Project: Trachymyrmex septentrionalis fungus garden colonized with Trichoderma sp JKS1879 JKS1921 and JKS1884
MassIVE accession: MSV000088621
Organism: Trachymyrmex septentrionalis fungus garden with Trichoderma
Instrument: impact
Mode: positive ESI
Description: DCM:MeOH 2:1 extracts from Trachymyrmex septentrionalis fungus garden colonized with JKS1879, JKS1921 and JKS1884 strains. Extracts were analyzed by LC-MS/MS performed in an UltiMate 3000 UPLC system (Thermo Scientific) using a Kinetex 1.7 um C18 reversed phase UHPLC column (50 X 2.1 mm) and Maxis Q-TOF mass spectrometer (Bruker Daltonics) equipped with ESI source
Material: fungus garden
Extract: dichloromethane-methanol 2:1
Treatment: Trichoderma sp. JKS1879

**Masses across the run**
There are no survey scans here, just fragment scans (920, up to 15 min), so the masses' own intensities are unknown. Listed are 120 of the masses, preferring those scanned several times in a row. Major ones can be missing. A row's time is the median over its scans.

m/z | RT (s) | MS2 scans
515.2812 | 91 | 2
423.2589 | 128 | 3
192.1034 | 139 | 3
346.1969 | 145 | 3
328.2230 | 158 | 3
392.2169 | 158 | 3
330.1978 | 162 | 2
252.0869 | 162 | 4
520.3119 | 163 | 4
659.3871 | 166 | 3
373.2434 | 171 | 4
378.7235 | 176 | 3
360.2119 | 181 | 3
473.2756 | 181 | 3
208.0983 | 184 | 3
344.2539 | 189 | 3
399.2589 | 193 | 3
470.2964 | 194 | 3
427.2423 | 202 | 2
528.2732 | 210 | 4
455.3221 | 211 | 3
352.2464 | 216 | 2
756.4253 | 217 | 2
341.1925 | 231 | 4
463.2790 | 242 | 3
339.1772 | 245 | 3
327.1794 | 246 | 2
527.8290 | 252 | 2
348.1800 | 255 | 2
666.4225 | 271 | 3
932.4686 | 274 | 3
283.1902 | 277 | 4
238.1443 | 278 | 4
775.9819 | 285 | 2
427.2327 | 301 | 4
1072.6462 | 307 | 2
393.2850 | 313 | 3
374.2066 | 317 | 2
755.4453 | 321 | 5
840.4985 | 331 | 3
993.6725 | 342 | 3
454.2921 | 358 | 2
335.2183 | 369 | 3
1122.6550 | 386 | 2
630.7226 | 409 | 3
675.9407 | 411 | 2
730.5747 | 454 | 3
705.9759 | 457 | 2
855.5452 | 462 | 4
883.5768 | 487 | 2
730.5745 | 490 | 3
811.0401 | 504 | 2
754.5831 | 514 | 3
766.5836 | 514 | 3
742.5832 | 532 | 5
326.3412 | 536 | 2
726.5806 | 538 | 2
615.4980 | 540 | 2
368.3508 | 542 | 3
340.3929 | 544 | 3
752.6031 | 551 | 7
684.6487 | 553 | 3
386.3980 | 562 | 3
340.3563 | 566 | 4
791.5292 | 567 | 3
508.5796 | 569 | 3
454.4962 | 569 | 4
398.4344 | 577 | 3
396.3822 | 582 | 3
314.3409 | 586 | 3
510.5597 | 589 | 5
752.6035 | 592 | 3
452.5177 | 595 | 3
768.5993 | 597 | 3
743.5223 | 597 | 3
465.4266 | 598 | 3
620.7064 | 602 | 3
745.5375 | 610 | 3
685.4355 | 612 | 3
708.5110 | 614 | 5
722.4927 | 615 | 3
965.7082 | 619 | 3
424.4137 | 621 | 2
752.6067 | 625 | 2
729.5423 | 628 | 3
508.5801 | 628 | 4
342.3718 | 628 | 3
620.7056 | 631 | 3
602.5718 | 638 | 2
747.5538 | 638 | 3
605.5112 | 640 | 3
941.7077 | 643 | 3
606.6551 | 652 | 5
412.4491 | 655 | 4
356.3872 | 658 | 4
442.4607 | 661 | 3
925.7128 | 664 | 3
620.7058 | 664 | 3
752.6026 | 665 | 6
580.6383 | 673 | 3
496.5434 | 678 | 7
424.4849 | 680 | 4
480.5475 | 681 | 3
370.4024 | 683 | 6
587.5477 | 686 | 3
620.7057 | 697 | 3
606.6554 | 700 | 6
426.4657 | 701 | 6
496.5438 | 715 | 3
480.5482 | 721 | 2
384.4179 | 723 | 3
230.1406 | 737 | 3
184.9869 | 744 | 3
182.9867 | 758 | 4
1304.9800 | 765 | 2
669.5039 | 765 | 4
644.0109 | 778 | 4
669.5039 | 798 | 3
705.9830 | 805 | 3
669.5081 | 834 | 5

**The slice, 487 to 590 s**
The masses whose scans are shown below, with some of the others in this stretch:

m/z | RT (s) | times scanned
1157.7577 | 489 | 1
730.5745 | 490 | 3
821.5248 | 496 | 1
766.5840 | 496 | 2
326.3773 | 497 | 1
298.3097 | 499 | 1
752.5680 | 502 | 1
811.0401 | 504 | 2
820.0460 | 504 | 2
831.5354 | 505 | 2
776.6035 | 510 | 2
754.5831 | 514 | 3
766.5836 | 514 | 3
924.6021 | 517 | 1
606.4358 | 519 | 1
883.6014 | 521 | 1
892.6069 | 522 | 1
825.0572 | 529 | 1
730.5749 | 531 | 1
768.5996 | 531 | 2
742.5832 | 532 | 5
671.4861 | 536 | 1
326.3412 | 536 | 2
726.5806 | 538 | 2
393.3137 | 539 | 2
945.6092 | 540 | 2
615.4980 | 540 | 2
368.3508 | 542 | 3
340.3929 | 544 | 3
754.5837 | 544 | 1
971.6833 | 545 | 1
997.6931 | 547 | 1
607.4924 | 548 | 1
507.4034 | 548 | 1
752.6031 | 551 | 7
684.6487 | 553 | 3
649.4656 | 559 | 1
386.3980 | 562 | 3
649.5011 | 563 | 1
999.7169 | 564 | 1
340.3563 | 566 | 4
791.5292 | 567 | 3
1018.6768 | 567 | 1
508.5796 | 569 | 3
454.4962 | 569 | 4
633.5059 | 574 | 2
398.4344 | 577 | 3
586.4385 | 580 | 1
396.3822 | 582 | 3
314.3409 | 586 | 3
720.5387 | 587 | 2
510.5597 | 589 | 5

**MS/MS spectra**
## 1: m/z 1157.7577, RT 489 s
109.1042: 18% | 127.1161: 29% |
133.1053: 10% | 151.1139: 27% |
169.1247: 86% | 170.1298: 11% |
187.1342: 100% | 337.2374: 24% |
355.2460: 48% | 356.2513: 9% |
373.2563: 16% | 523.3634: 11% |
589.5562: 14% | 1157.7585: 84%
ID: A weak lead: CL 50:0, C59H114O17P2, [M+H]+.

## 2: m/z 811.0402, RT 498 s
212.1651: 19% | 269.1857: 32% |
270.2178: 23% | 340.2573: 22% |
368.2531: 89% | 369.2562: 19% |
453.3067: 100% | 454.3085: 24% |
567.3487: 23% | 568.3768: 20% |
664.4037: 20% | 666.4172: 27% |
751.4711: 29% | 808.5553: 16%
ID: No confident match or formula.

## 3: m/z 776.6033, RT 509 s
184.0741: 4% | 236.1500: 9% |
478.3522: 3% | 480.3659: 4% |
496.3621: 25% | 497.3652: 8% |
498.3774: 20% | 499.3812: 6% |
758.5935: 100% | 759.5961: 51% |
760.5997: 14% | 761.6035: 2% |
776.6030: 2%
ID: Ion C46H82NO8+, likely [M+H]+ of C46H81NO8; structure open. Likely class: Glycerolipids.
Peaks:
m/z 776.6030 C46H82NO8+ precursor
m/z 758.5935 C46H80NO7+
m/z 496.3621 C28H50NO6+
m/z 236.1500 C10H22NO5+

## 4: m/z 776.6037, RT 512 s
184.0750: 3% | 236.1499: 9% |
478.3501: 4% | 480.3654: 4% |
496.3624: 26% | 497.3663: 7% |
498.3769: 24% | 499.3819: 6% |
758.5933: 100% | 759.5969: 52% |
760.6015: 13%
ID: Ion C46H82NO8+, likely [M+H]+ of C46H81NO8; structure open. Likely class: Glycerolipids. This scan alone may not settle the call.
Peaks:
m/z 758.5933 C46H80NO7+
m/z 498.3769 C32H50O4+•
m/z 496.3624 C28H50NO6+
m/z 236.1499 C10H22NO5+

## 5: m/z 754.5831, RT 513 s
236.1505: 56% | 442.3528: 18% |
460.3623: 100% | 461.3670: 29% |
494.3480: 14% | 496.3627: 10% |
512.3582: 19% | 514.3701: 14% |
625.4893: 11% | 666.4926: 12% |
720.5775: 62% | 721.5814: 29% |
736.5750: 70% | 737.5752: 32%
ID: Ion C43H80NO9+, likely [M+H]+ of C43H79NO9; structure open. Likely class: Sphingolipids. This scan alone may not settle the call.
Peaks:
m/z 736.5750 C43H78NO8+
m/z 666.4926 C38H68NO8+
m/z 625.4893 C40H65O5+
m/z 512.3582 C28H50NO7+
m/z 460.3623 C25H50NO6+
m/z 442.3528 C25H48NO5+
m/z 236.1505 C10H22NO5+

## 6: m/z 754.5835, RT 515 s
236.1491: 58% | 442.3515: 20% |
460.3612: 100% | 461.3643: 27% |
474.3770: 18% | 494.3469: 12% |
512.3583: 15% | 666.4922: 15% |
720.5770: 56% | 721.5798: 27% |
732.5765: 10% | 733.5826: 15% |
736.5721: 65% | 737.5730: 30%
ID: Ion formula probably C43H80NO9+. This scan alone may not settle the call.

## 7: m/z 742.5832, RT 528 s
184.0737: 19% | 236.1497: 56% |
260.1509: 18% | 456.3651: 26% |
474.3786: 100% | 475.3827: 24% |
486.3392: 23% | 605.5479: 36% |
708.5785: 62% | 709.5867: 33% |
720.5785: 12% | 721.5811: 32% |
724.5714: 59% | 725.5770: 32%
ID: Ion formula probably C42H80NO9+.

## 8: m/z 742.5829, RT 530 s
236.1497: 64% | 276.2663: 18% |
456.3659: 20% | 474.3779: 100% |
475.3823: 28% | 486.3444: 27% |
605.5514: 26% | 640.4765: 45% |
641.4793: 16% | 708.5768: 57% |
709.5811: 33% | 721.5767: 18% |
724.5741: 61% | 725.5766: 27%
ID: Ion formula probably C42H80NO9+.
Peaks:
m/z 724.5741 C42H78NO8+
m/z 605.5514 C39H73O4+
m/z 486.3444 C26H48NO7+
m/z 474.3779 C26H52NO6+
m/z 236.1497 C10H22NO5+

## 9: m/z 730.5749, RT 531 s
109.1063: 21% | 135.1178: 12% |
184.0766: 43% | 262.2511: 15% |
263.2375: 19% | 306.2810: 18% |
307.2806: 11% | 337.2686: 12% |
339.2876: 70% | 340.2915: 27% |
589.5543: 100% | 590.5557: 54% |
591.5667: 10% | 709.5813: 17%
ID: Ion formula probably C41H81NO7P+. Likely class: Glycerophospholipids.
Peaks:
m/z 590.5557 C38H72NO3+
m/z 306.2810 C20H36NO+
m/z 263.2375 C18H31O+
m/z 184.0766 C12H10NO+
m/z 135.1178 C10H15+

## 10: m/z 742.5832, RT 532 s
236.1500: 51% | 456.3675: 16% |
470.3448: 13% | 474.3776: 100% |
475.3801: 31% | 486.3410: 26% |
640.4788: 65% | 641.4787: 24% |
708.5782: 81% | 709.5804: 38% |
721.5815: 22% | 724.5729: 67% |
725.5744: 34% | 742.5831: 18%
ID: Ion formula probably C42H80NO9+. This scan alone may not settle the call.

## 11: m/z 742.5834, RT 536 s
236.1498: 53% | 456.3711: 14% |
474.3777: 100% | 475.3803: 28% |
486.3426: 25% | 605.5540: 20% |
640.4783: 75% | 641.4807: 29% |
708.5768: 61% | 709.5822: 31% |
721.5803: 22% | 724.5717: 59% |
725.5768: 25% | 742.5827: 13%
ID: Ion formula probably C42H80NO9+.
Peaks:
m/z 742.5827 C42H80NO9+ precursor
m/z 724.5717 C42H78NO8+
m/z 640.4783 C36H66NO8+
m/z 605.5540 C39H73O4+
m/z 486.3426 C26H48NO7+
m/z 474.3777 C26H52NO6+
m/z 456.3711 C26H50NO5+
m/z 236.1498 C10H22NO5+

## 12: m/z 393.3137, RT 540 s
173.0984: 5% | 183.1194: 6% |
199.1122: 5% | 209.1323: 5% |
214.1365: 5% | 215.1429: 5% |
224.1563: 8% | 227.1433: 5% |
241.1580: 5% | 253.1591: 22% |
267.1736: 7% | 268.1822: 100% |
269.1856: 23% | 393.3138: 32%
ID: Ion formula probably C28H41O+. This scan alone may not settle the call.
Peaks:
m/z 393.3138 C28H41O+ precursor
m/z 268.1822 C19H24O+•
m/z 253.1591 C18H21O+
m/z 227.1433 C16H19O+
m/z 215.1429 C15H19O+
m/z 209.1323 C16H17+
m/z 199.1122 C14H15O+
m/z 173.0984 C12H13O+
Candidates, with the chance of each:
0.18 Ergosta-4,6,8(14),22-tetraen-3-one, CC(C)C(C)C=CC(C)C1CCC2=C3C=CC4=CC(=O)CCC4(C)C3CCC21C as [M+H]+
0.15 Ergosterol peroxide, CC(C)C(C)C=CC(C)C1CCC2C1(C)CCC1C23C=CC2(CC(O)CCC12C)OO3 as [M+H-2H2O]+
0.67 something else

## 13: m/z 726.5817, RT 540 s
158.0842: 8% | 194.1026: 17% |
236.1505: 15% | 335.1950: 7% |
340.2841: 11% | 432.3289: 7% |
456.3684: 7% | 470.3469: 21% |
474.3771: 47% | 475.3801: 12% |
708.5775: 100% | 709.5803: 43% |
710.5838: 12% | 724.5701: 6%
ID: Tentative formulas, best first: C42H81NO6P+ 0.32. Losses from the precursor: H2O to 708.5775.

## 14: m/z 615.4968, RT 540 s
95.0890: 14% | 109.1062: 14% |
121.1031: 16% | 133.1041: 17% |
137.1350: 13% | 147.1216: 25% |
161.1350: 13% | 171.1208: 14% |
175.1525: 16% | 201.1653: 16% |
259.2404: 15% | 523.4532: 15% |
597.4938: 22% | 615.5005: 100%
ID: Ion formula probably C39H67O5+.

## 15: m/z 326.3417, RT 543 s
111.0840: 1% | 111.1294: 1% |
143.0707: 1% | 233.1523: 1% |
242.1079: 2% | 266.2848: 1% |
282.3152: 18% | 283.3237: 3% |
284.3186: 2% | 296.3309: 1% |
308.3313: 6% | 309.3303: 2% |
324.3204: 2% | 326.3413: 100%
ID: Ion C21H44NO+, likely [M+H]+ of C21H43NO; structure open.
Peaks:
m/z 326.3413 C21H44NO+ precursor
m/z 308.3313 C21H42N+
m/z 296.3309 C20H42N+
m/z 282.3152 C19H40N+
m/z 266.2848 C18H36N+

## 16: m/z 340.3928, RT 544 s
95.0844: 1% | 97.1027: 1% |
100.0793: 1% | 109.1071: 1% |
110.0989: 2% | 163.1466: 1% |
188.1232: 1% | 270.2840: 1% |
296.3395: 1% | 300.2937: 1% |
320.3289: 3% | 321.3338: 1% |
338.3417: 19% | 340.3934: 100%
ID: Ion formula probably C23H50N+. This scan alone may not settle the call.

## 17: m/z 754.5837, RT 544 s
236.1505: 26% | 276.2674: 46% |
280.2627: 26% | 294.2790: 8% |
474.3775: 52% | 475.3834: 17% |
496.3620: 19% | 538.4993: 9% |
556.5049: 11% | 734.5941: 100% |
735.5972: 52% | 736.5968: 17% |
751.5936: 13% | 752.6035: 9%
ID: Ion formula probably C43H80NO9+.

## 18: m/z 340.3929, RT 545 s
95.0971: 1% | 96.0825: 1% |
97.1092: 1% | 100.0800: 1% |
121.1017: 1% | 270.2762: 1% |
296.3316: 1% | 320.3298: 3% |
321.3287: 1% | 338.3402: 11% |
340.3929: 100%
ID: Ion formula probably C23H50N+. This scan alone may not settle the call.

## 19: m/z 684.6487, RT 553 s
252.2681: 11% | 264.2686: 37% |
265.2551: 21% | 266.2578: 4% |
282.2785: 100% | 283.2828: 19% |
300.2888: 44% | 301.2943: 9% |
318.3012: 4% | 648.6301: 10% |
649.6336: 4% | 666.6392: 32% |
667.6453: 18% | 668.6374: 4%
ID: A weak lead: Cer 42:0;O4, C42H85NO5, [M+H]+.
Peaks:
m/z 666.6392 C42H84NO4+
m/z 648.6301 C42H82NO3+
m/z 282.2785 C18H36NO+
m/z 265.2551 C18H33O+
m/z 264.2686 C18H34N+
m/z 252.2681 C17H34N+

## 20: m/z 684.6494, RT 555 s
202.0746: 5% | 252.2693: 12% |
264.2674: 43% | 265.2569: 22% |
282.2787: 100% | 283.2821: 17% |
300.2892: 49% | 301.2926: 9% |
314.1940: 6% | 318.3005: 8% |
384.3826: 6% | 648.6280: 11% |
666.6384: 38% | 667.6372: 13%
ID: A weak lead: Cer 42:0;O4, C42H85NO5, [M+H]+.
Peaks:
m/z 666.6384 C42H84NO4+
m/z 648.6280 C42H82NO3+
m/z 318.3005 C18H40NO3+
m/z 300.2892 C18H38NO2+
m/z 282.2787 C18H36NO+
m/z 252.2693 C17H34N+

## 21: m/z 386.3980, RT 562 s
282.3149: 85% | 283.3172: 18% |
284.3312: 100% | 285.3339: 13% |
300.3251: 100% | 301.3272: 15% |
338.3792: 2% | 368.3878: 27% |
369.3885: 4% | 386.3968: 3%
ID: Ion C24H52NO2+, likely [M+H]+ of C24H51NO2; structure open.
Peaks:
m/z 368.3878 C24H50NO+
m/z 284.3312 C19H42N+
m/z 282.3149 C19H40N+

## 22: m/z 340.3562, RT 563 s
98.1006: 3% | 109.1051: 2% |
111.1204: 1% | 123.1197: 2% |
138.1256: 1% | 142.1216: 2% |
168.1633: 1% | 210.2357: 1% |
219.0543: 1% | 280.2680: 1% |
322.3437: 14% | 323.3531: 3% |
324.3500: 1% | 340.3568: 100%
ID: Composition C22H46NO+; not identified further.

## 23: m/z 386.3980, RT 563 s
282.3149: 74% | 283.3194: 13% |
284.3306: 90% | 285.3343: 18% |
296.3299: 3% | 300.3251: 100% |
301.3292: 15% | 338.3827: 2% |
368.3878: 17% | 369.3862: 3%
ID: Ion C24H52NO2+, likely [M+H]+ of C24H51NO2; structure open.
Peaks:
m/z 368.3878 C24H50NO+
m/z 284.3306 C19H42N+
m/z 282.3149 C19H40N+

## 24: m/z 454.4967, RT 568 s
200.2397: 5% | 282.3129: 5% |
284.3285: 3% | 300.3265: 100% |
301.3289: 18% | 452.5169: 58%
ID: Ion formula probably C30H64NO+.
Peaks:
m/z 300.3265 C19H42NO+
m/z 200.2397 C13H30N+

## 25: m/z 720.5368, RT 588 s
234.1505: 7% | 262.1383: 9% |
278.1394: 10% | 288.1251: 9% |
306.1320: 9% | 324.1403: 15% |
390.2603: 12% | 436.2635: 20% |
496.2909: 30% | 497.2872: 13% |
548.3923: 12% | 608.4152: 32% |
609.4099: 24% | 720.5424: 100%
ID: Unassigned.

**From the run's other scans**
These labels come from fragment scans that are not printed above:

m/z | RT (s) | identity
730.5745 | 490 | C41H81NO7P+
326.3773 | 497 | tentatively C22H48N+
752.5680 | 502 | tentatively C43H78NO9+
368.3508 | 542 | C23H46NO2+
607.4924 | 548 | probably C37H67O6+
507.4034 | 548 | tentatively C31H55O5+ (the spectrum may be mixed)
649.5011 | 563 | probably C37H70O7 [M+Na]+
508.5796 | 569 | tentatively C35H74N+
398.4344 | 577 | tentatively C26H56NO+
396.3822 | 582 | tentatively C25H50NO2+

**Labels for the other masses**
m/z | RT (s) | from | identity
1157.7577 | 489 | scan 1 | tentatively CL 50:0, C59H114O17P2 [M+H]+
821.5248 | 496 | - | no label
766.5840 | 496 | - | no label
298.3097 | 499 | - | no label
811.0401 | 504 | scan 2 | no label
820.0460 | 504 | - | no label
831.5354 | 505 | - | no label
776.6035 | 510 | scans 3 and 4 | probably C46H81NO8 [M+H]+
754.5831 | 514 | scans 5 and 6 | probably C43H79NO9 [M+H]+
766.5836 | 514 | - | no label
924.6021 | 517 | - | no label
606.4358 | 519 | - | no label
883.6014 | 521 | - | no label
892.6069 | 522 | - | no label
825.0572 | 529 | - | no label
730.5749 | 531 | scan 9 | tentatively C41H81NO7P+
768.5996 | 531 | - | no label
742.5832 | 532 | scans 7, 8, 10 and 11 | tentatively C42H80NO9+
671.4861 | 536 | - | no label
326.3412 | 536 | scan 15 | probably C21H43NO [M+H]+
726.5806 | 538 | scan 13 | no label
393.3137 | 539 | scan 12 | tentatively C28H41O+
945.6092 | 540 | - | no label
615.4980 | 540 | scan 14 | tentatively C39H67O5+
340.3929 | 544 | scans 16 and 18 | tentatively C23H50N+
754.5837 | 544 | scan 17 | tentatively C43H80NO9+
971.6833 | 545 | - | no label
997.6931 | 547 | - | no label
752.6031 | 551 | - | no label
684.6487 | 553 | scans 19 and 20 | tentatively Cer 42:0;O4, C42H85NO5 [M+H]+
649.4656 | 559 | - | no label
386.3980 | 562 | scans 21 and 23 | probably C24H51NO2 [M+H]+
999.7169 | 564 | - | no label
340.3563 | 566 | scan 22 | probably C22H46NO+
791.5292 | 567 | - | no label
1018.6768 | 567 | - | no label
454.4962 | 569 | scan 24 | tentatively C30H64NO+
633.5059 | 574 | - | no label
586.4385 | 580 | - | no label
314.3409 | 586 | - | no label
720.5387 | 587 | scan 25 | no label
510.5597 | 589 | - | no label